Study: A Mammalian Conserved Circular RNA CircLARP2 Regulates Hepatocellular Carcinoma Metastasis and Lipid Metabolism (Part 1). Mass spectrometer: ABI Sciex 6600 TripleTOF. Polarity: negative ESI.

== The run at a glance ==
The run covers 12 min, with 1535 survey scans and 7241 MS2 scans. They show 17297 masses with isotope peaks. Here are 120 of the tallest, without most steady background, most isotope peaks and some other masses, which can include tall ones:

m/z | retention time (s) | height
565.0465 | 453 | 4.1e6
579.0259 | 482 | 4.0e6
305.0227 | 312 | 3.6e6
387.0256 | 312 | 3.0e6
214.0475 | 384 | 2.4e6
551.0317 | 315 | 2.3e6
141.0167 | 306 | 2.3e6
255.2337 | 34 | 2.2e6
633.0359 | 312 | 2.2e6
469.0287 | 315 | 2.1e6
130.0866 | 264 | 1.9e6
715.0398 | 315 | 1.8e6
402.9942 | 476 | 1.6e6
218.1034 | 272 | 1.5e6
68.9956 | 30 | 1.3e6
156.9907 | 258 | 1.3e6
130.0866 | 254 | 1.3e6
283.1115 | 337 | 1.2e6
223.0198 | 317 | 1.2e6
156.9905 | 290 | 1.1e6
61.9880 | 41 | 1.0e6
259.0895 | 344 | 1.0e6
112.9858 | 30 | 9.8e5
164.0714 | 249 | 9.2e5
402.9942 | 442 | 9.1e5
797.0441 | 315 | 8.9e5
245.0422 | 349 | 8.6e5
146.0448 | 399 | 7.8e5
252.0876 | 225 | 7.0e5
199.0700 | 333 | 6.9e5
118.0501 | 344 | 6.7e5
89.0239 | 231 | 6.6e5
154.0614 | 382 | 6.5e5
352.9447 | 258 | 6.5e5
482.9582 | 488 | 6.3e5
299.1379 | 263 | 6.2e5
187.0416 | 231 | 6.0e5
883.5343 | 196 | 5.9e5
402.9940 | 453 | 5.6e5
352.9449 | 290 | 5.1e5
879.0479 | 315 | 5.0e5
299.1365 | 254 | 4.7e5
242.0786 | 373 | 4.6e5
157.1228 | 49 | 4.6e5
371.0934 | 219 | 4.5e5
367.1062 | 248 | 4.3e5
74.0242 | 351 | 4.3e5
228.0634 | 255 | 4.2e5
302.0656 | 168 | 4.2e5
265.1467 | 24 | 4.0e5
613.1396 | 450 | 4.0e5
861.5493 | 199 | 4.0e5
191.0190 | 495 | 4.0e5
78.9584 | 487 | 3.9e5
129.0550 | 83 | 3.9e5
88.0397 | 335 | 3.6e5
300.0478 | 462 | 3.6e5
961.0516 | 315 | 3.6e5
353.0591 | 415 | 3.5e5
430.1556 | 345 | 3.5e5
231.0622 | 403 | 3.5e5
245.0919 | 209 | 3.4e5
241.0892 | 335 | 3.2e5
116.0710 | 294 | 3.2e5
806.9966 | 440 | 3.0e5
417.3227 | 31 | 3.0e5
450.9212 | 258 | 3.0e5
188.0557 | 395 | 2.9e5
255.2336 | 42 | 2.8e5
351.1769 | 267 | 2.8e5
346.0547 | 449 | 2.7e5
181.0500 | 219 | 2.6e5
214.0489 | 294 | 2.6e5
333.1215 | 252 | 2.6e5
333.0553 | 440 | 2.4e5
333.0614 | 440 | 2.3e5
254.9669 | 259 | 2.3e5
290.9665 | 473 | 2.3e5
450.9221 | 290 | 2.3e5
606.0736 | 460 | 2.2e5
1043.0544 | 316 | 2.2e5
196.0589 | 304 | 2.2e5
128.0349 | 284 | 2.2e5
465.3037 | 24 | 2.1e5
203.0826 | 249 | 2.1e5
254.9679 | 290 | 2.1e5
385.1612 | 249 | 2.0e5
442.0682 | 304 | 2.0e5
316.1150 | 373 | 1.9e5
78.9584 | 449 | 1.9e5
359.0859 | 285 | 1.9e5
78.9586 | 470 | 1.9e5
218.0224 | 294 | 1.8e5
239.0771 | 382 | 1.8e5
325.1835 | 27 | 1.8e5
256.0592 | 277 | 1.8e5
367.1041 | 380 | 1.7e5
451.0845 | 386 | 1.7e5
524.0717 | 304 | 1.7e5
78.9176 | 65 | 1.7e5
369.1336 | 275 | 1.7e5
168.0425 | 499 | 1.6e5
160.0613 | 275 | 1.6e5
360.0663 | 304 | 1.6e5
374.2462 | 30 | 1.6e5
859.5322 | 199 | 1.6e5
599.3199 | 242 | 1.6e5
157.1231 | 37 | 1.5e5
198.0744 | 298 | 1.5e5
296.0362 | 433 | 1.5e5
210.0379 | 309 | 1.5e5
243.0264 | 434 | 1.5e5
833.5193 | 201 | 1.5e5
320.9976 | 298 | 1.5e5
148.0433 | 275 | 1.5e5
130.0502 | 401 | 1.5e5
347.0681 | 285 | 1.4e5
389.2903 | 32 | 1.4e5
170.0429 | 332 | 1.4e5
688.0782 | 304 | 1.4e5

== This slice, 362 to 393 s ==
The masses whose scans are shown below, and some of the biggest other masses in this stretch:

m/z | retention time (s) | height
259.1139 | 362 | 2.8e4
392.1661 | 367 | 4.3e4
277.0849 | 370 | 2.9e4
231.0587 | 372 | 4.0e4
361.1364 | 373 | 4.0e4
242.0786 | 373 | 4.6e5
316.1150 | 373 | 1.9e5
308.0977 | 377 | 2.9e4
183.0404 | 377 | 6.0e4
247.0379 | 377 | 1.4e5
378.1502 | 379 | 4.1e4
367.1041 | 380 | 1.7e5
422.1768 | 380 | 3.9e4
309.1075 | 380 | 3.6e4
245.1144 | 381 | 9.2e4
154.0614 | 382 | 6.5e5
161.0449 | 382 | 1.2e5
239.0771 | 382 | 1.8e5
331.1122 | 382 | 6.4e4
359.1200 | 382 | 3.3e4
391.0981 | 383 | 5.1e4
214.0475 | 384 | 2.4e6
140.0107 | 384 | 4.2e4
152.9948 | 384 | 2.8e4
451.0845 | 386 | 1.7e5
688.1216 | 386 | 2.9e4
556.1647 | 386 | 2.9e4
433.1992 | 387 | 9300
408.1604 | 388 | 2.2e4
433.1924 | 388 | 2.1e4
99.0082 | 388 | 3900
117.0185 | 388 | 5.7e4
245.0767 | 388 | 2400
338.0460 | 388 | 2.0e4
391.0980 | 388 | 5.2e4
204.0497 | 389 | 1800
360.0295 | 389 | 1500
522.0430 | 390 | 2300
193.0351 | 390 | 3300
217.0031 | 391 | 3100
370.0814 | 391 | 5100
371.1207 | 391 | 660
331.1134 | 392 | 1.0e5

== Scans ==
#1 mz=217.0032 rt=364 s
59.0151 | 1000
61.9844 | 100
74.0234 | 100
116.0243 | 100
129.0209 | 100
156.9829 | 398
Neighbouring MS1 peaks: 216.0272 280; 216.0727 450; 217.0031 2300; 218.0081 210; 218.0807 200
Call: Neutral losses: C2H4O2 to 156.9829. Fragments with one fitting formula: 74.0234 C2H4NO2-. Formula: undetermined. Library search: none.

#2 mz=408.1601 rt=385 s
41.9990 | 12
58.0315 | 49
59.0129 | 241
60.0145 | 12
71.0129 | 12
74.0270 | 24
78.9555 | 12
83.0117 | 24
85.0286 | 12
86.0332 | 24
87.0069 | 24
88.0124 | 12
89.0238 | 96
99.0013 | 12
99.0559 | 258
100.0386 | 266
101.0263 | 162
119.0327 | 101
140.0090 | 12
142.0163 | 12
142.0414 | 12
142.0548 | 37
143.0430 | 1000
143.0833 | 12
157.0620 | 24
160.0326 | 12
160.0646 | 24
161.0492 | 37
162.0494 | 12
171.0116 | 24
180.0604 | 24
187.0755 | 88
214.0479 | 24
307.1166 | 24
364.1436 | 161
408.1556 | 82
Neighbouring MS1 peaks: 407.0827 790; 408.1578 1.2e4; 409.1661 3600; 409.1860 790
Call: Fragments with one fitting formula: 99.0559 C4H7N2O-, 89.0238 C3H5O3-, 59.0129 C2H3O2-. Formula: undetermined. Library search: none.

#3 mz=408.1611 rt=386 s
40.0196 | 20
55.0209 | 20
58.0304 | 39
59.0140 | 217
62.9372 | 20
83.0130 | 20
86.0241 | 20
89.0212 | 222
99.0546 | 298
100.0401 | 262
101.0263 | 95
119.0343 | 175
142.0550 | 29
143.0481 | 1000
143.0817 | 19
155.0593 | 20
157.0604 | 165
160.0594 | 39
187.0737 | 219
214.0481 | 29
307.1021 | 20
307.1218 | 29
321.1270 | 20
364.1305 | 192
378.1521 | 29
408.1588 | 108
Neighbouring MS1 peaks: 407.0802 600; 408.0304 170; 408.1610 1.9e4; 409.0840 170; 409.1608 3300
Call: Fragments with one fitting formula: 100.0401 C4H6NO2-, 59.0140 C2H3O2-. Formula: undetermined. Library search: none.

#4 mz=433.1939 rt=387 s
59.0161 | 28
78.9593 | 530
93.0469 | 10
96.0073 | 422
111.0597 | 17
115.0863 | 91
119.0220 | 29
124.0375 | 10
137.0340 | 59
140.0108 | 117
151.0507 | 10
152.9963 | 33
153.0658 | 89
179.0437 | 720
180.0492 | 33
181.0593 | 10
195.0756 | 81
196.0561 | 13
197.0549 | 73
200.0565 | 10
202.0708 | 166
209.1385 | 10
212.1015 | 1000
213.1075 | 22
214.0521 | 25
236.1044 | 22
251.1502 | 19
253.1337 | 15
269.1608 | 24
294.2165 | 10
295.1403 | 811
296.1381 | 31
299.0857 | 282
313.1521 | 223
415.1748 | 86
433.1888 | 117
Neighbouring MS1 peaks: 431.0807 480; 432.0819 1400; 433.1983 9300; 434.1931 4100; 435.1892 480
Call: Ion formula probably C17H29N4O9-.
Ranked candidates for C17H30N4O9 [M-H]-: CC(=O)NC1C(NC(=O)CC(NC(=O)C(N)C(C)C)C(=O)O)OC(CO)C(O)C1O (in silico) 16%; none of these 84%
Peak formulas, by exact mass: 115.0863 = C5H11N2O-; 140.0108 = C4H2N3O3-; 153.0658 = C7H9N2O2-; 197.0549 = C8H9N2O4-; 202.0708 = C8H12NO5-; 433.1888 = C17H29N4O9- precursor

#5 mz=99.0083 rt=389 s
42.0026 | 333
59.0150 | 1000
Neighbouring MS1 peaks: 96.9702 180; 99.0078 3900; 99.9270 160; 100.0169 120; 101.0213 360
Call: Ion formula probably C4H3O3-. Another ion of the same compound would help confirm this.

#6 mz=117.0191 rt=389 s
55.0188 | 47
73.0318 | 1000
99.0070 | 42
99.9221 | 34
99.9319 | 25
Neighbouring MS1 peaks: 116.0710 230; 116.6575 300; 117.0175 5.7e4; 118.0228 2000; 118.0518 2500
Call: Ion formula probably C4H5O4-. A better scan would help confirm this.

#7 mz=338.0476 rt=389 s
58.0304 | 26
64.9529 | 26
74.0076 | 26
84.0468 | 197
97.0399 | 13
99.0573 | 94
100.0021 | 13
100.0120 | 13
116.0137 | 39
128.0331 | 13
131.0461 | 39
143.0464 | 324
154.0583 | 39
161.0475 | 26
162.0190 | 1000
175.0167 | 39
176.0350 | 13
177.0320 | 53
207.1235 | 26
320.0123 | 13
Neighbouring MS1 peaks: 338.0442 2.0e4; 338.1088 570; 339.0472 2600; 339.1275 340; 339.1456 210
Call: C10H16N3O6S2-; most likely C10H17N3O6S2 as [M-H]-. No structure assigned. Likely class: Carboxylic acids and derivatives.
Ranked candidates for C10H17N3O6S2 [M-H]-: CC(=O)NC(CSSCC(N)C(=O)NCC(=O)O)C(=O)O (in silico) 22%; none of these 78%
Peak formulas, by exact mass: 99.0573 = C4H7N2O-; 143.0464 = C5H7N2O3-

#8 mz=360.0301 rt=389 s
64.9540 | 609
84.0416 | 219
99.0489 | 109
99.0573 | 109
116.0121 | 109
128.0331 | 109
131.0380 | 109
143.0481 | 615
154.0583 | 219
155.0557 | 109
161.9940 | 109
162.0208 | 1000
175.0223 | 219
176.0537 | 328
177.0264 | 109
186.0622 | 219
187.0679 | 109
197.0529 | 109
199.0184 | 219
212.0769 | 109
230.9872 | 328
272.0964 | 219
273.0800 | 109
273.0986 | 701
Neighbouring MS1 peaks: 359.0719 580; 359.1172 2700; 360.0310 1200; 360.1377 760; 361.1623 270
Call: Elutes with scan 7, and the two masses fit one molecule, C10H17N3O6S2, as [M-H]- there and [M+Na-2H]- here. That would make the ion C10H15N3NaO6S2-.
Peak formulas, by exact mass: 84.0416 = C2H7NNaO-; 99.0573 = C4H7N2O-; 116.0121 = C5H3NNaO-; 128.0331 = C3H7NNaO3-; 143.0481 = C8H8NaO-; 154.0583 = C4H9N3NaO2-; 155.0557 = C4H11O6-; 162.0208 = C3H9NNaO3S-; 197.0529 = C6H10N2NaO4-; 199.0184 = C7H7N2O3S-; 230.9872 = C5H8N2NaO3S2-

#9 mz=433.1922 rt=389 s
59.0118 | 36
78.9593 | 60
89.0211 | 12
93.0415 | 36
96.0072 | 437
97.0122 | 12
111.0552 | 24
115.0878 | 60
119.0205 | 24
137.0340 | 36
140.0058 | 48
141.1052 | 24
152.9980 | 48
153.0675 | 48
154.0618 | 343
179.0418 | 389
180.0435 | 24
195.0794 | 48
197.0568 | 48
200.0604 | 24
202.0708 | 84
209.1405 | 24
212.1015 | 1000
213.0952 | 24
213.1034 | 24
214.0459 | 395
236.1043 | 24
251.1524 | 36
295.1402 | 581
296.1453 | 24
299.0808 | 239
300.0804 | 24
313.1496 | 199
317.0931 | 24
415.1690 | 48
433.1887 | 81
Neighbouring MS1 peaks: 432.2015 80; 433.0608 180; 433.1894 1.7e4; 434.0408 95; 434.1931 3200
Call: Ion formula probably C17H29N4O9-.
Ranked candidates for C17H30N4O9 [M-H]-: CC(=O)NC1C(NC(=O)CC(NC(=O)C(N)C(C)C)C(=O)O)OC(CO)C(O)C1O (in silico) 16%; none of these 84%
Peak formulas, by exact mass: 115.0878 = C5H11N2O-; 153.0675 = C7H9N2O2-; 154.0618 = C6H8N3O2-; 197.0568 = C8H9N2O4-; 202.0708 = C8H12NO5-; 214.0459 = C7H8N3O5-; 433.1887 = C17H29N4O9- precursor

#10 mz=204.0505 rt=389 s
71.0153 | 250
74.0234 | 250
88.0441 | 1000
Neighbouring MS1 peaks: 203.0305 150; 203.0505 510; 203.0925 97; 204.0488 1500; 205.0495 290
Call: Ion formula probably C7H10NO6-. A better scan would help confirm this. Some main peaks are unassigned, so the spectrum may be mixed.

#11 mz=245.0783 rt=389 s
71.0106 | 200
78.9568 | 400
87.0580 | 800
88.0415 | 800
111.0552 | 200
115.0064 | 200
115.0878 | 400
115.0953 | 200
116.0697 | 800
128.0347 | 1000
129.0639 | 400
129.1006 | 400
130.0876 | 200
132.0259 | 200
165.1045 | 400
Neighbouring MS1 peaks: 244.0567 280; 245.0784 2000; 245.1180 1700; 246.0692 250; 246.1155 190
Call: C9H13N2O6-; most likely C9H14N2O6 as [M-H]-. No structure assigned.

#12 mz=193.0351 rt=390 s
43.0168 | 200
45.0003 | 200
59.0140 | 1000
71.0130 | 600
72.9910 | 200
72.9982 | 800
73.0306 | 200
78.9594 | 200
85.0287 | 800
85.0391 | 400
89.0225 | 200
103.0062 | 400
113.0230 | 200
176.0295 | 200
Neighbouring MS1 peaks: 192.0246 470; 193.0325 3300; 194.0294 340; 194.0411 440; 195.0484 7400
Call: C6H9O7-; most likely C5H8O5 as [M+HCOO]-. No structure assigned. Another ion of the same compound would help confirm this.
Peak formulas, by exact mass: 59.0140 = C2H3O2-; 71.0130 = C3H3O2-; 73.0306 = C3H5O2-; 85.0287 = C4H5O2-; 113.0230 = C5H5O3- loss of CH4O4

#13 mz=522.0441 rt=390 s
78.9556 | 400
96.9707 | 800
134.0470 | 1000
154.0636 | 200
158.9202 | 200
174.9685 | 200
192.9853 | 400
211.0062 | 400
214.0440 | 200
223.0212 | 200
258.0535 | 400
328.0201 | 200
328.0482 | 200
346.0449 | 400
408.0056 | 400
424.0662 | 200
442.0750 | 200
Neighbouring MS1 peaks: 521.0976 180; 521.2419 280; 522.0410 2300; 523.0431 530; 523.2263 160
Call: Neutral losses: HPO3 to 442.0750, H3PO4 to 424.0662. Formula: undetermined. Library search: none.

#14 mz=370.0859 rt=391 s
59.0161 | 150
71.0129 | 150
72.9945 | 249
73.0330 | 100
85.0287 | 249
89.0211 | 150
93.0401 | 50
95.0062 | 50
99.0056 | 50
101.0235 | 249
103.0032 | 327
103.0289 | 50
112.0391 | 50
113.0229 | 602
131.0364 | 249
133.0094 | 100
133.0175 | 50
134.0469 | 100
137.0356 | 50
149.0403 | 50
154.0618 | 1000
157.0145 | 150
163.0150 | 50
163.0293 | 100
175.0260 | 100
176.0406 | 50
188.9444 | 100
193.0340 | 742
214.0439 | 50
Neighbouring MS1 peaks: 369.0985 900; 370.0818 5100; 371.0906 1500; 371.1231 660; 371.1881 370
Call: Fragments with one fitting formula: 103.0032 C3H3O4-, 71.0129 C3H3O2-. Formula: undetermined. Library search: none.

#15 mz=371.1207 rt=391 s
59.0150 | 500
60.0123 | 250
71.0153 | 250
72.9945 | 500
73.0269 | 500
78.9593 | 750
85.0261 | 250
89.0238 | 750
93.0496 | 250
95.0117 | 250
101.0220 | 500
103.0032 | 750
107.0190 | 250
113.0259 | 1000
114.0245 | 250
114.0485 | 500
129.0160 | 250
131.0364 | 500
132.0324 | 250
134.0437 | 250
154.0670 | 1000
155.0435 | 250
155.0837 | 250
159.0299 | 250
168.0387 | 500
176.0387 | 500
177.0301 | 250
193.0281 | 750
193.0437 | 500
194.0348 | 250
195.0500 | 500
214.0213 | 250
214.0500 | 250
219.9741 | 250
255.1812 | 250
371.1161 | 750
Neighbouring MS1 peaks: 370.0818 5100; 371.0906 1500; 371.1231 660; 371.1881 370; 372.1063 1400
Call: Fragments with one fitting formula: 103.0032 C3H3O4-, 89.0238 C3H5O3-, 59.0150 C2H3O2-. Possible markers: 89.0238 (lactate). Formula: undetermined. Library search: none. The spectrum may be mixed.

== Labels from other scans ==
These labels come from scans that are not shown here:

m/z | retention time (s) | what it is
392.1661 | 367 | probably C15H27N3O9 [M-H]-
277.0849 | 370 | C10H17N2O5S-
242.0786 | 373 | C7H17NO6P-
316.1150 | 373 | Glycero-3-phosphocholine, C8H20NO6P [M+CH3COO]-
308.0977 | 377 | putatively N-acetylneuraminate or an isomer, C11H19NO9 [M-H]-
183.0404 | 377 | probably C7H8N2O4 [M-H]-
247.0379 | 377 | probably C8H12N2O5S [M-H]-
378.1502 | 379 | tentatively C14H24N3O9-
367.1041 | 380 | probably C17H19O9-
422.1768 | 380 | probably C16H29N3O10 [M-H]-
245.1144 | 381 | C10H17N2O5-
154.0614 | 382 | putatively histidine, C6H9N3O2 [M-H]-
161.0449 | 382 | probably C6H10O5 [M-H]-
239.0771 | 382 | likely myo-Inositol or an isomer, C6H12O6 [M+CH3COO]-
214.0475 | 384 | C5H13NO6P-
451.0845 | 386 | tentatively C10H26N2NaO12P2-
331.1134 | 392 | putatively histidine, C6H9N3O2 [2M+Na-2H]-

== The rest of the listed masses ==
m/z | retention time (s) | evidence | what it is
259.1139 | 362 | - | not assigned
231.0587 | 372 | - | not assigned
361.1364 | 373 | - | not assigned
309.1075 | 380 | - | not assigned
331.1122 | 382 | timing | probably [2M+Na-2H]- of the molecule that gives 154.0614 (putatively histidine)
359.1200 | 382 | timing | probably [2M-H]- of the molecule that gives 239.0771 (likely myo-Inositol or an isomer)
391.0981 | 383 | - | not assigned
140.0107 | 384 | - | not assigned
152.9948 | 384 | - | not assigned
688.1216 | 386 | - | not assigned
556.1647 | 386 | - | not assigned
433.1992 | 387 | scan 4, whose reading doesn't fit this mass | not assigned
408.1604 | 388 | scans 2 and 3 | not assigned
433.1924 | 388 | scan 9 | tentatively C17H29N4O9-
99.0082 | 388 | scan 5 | tentatively C4H3O3-
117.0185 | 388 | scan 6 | tentatively C4H5O4-
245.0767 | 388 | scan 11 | probably C9H14N2O6 [M-H]-
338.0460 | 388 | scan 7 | probably C10H17N3O6S2 [M-H]-
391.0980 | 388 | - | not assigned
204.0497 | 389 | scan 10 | tentatively C7H10NO6- (the spectrum may be mixed)
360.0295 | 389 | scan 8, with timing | probably [M+Na-2H]- of the molecule that gives 338.0460 (C10H17N3O6S2)
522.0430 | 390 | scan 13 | not assigned
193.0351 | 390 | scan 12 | probably C5H8O5 [M+HCOO]-
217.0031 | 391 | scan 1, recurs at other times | not assigned (perhaps background, or a peak's tail)
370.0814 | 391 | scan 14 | not assigned
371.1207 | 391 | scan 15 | not assigned

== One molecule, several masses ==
- At 382 s, 2 masses probably come from one molecule, putatively histidine (C6H9N3O2): 154.0614 [M-H]- and 331.1122 [2M+Na-2H]-.
- At 382 s, 2 masses probably come from one molecule, likely myo-Inositol or an isomer (C6H12O6): 239.0771 [M+CH3COO]- and 359.1200 [2M-H]-.
- At 388 s, 2 masses probably come from one molecule, C10H17N3O6S2: 338.0460 [M-H]- and 360.0295 [M+Na-2H]-.